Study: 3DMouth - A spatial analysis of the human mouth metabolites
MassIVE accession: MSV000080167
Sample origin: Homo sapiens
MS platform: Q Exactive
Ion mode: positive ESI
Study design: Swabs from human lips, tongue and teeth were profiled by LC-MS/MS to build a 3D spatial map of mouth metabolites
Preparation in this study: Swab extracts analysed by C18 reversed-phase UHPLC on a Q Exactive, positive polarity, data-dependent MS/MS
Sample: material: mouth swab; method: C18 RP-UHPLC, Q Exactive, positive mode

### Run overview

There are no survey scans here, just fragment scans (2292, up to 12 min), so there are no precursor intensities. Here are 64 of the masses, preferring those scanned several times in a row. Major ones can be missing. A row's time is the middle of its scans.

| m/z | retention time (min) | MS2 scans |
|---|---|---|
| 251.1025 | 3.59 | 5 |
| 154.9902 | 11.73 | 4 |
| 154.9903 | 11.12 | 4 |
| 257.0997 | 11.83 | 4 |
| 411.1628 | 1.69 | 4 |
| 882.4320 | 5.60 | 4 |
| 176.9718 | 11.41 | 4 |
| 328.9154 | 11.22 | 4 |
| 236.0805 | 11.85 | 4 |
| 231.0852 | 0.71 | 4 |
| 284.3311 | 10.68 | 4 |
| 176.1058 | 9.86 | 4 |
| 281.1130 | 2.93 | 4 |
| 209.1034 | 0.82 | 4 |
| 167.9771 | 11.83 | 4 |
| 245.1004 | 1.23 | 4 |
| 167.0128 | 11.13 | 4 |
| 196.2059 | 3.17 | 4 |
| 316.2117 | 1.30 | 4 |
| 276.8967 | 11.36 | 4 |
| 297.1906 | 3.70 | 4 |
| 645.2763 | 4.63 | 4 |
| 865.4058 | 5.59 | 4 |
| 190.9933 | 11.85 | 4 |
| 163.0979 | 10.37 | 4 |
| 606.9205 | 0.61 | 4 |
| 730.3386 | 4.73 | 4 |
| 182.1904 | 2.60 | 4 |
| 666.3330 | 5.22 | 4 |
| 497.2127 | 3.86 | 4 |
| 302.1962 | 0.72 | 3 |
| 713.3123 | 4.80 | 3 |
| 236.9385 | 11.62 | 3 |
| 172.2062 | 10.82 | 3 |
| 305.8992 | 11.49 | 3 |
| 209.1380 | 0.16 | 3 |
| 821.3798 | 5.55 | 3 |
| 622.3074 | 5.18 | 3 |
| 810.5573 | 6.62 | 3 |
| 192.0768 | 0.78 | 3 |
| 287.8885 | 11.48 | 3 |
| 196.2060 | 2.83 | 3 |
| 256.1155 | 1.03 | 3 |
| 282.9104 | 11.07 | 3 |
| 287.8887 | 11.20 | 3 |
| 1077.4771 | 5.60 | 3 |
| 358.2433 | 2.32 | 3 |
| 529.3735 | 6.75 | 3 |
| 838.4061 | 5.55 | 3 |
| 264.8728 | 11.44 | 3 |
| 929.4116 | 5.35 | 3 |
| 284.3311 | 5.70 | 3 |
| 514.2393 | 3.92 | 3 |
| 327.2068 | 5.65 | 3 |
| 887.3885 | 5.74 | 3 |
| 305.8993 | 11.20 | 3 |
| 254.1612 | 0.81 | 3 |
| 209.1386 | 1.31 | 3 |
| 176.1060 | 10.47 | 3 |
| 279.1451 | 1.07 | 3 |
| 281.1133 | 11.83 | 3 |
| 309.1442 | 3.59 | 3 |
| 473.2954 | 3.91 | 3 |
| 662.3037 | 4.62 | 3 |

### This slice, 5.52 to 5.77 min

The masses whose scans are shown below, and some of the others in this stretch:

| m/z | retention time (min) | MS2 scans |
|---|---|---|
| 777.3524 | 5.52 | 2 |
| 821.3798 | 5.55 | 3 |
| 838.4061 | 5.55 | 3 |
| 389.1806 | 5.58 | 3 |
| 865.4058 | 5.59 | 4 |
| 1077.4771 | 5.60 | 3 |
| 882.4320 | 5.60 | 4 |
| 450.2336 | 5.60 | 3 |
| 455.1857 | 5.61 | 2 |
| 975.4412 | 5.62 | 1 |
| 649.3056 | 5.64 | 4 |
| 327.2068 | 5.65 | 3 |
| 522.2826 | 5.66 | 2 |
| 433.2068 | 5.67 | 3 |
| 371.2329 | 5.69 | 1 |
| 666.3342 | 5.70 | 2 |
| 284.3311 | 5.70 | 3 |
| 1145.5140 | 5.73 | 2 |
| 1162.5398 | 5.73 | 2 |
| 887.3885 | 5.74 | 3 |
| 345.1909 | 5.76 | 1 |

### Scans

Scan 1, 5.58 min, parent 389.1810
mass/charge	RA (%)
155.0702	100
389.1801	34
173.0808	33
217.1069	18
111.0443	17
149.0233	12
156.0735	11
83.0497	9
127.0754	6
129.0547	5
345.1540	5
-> [M+H]+ of C18H28O9; best candidate, uncertain: 1,4,7,14,17-pentaoxacyclotricosane-8,13,18,23-tetrone, O=C1CCCCC(=O)OCCOC(=O)CCCCC(=O)OCCOCCO1. (p = 0.65).
Candidates for C18H28O9 [M+H]+, with the chance of each:
  1,4,7,14,17-pentaoxacyclotricosane-8,13,18,23-tetrone, O=C1CCCCC(=O)OCCOC(=O)CCCCC(=O)OCCOCCO1 0.65
  not listed 0.35
Fragment ions:
  389.1801 = C18H29O9+ (precursor)
  345.1540 = C16H25O8+ loss of C2H4O
  217.1069 = C10H17O5+ loss of C8H12O4
  173.0808 = C8H13O4+
  149.0233 = C8H5O3+
  129.0547 = C6H9O3+
  127.0754 = C7H11O2+
  111.0443 = C6H7O2+
  83.0497 = C5H7O+

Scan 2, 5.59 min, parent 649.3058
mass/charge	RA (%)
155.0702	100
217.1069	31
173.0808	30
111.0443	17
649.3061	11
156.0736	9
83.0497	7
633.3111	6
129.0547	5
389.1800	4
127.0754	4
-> Tentative composition C30H49O15+. (p = 0.66).
Candidates for C30H48O15 [M+H]+, with the chance of each:
  O=C1CCCCC(=O)OCCOCCOC(=O)CCCCC(=O)OCCOCCOC(=O)CCCCC(=O)OCCOCCO1 (in silico) 0.22
  not listed 0.78
Fragment ions:
  649.3061 = C30H49O15+ (precursor)
  389.1800 = C18H29O9+
  217.1069 = C10H17O5+
  173.0808 = C8H13O4+
  129.0547 = C6H9O3+
  127.0754 = C7H11O2+
  111.0443 = C6H7O2+
  83.0497 = C5H7O+

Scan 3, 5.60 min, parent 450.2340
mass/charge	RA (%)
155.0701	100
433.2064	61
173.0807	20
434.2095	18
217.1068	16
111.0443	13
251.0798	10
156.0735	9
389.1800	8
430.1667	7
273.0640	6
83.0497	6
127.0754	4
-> Likely 1,4,7,14,17,20-hexaoxacyclohexacosane-8,13,21,26-tetrone, O=C1CCCCC(=O)OCCOCCOC(=O)CCCCC(=O)OCCOCCO1 (C20H32O10, [M+NH4]+). (p = 0.73). Class: Carboxylic acids and derivatives.
Candidates for C20H32O10 [M+NH4]+, with the chance of each:
  1,4,7,14,17,20-hexaoxacyclohexacosane-8,13,21,26-tetrone, O=C1CCCCC(=O)OCCOCCOC(=O)CCCCC(=O)OCCOCCO1 0.73
  not listed 0.27
Fragment ions:
  433.2064 = C20H33O10+ loss of NH3
  389.1800 = C18H29O9+ loss of C2H7NO
  217.1068 = C10H17O5+
  173.0807 = C8H13O4+
  127.0754 = C7H11O2+
  111.0443 = C6H7O2+
  83.0497 = C5H7O+

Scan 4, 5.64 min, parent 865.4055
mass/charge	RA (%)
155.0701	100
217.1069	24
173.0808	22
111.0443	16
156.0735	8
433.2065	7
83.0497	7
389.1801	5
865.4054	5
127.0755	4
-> Tentative composition C40H65O20+. (p = 0.81).
Fragment ions:
  865.4054 = C40H65O20+ (precursor)
  433.2065 = C20H33O10+
  389.1801 = C18H29O9+
  217.1069 = C10H17O5+
  173.0808 = C8H13O4+
  127.0755 = C7H11O2+
  111.0443 = C6H7O2+
  83.0497 = C5H7O+

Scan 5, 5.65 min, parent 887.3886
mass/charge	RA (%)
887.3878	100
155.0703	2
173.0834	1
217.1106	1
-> Ion C40H64NaO20+, likely [M+Na]+ of C40H64O20; structure open. Another ion of the same compound would help confirm this. (p = 0.85)

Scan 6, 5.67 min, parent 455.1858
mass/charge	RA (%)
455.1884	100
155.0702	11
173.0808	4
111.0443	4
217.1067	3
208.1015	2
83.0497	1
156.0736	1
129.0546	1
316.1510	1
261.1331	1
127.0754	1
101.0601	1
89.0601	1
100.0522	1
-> [2M+Na]+ of C10H16O5; best candidate, uncertain: Lactone G (AA-DEG), O=C1CCCCC(=O)OCCOCCO1. Another ion of the same compound would help confirm this. (p = 0.53).
Fragment ions:
  455.1884 = C20H32NaO10+ (precursor)
  173.0808 = C8H13O4+
  129.0546 = C6H9O3+
  127.0754 = C7H11O2+
  111.0443 = C6H7O2+
  101.0601 = C5H9O2+
  89.0601 = C4H9O2+
  83.0497 = C5H7O+

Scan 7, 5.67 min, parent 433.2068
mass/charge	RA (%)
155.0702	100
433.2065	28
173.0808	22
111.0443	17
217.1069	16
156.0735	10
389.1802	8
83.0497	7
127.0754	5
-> [M+H]+ of C20H32O10; best candidate, uncertain: 1,4,7,14,17,20-hexaoxacyclohexacosane-8,13,21,26-tetrone, O=C1CCCCC(=O)OCCOCCOC(=O)CCCCC(=O)OCCOCCO1. (p = 0.67). Class: Carboxylic acids and derivatives.
Candidates for C20H32O10 [M+H]+, with the chance of each:
  1,4,7,14,17,20-hexaoxacyclohexacosane-8,13,21,26-tetrone, O=C1CCCCC(=O)OCCOCCOC(=O)CCCCC(=O)OCCOCCO1 0.67
  not listed 0.33
Fragment ions:
  433.2065 = C20H33O10+ (precursor)
  389.1802 = C18H29O9+ loss of C2H4O
  217.1069 = C10H17O5+
  173.0808 = C8H13O4+
  127.0754 = C7H11O2+
  111.0443 = C6H7O2+
  83.0497 = C5H7O+

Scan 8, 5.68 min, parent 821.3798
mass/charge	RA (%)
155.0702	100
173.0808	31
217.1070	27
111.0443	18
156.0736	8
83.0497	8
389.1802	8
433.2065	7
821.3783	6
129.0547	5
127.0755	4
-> Tentative composition C38H61O19+. (p = 0.58).
Candidates for C38H60O19 [M+H]+, with the chance of each:
  O=C1CCCCC(=O)OCCOCCOC(=O)CCCCC(=O)OCCOC(=O)CCCCC(=O)OCCOCCOC(=O)CCCCC(=O)OCCOCCO1 (in silico) 0.18
  not listed 0.82
Fragment ions:
  821.3783 = C38H61O19+ (precursor)
  433.2065 = C20H33O10+
  389.1802 = C18H29O9+
  217.1070 = C10H17O5+
  173.0808 = C8H13O4+
  129.0547 = C6H9O3+
  127.0755 = C7H11O2+
  111.0443 = C6H7O2+
  83.0497 = C5H7O+

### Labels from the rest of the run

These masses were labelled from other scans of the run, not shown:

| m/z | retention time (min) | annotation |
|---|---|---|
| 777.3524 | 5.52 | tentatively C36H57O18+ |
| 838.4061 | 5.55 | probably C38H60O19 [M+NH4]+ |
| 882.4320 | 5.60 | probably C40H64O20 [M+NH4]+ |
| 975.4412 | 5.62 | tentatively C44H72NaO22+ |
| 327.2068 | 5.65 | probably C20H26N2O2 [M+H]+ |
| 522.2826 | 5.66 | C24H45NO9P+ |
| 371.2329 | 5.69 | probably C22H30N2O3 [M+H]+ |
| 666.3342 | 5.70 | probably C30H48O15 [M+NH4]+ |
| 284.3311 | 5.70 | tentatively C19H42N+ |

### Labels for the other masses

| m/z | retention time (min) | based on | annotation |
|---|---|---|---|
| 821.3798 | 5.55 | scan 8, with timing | probably [M+H]+ of the molecule that gives 838.4061 (C38H60O19) |
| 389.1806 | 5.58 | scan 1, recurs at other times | tentatively 1,4,7,14,17-pentaoxacyclotricosane-8,13,18,23-tetrone, C18H28O9 [M+H]+, usually a lab contaminant (perhaps background, or a peak's tail) |
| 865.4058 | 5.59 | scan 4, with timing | probably [M+H]+ of the molecule that gives 882.4320 (C40H64O20) |
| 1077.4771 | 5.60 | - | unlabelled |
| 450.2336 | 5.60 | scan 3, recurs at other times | likely 1,4,7,14,17,20-hexaoxacyclohexacosane-8,13,21,26-tetrone, C20H32O10 [M+NH4]+, usually a lab contaminant (perhaps background, or a peak's tail) |
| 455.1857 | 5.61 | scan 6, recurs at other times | tentatively Lactone G (AA-DEG), C10H16O5 [2M+Na]+, usually a lab contaminant (perhaps background, or a peak's tail) |
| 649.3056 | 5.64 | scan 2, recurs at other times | tentatively C30H49O15+ (perhaps background, or a peak's tail) |
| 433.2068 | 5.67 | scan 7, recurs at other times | tentatively 1,4,7,14,17,20-hexaoxacyclohexacosane-8,13,21,26-tetrone, C20H32O10 [M+H]+, usually a lab contaminant (perhaps background, or a peak's tail) |
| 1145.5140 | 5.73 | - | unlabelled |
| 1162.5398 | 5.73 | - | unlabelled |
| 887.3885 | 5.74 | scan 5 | probably C40H64O20 [M+Na]+ |
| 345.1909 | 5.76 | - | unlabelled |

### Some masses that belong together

- At 5.55 min, 2 masses probably come from one molecule, C38H60O19: 838.4061 [M+NH4]+ and 821.3798 [M+H]+.
- At 5.60 min, 2 masses probably come from one molecule, C40H64O20: 882.4320 [M+NH4]+ and 865.4058 [M+H]+.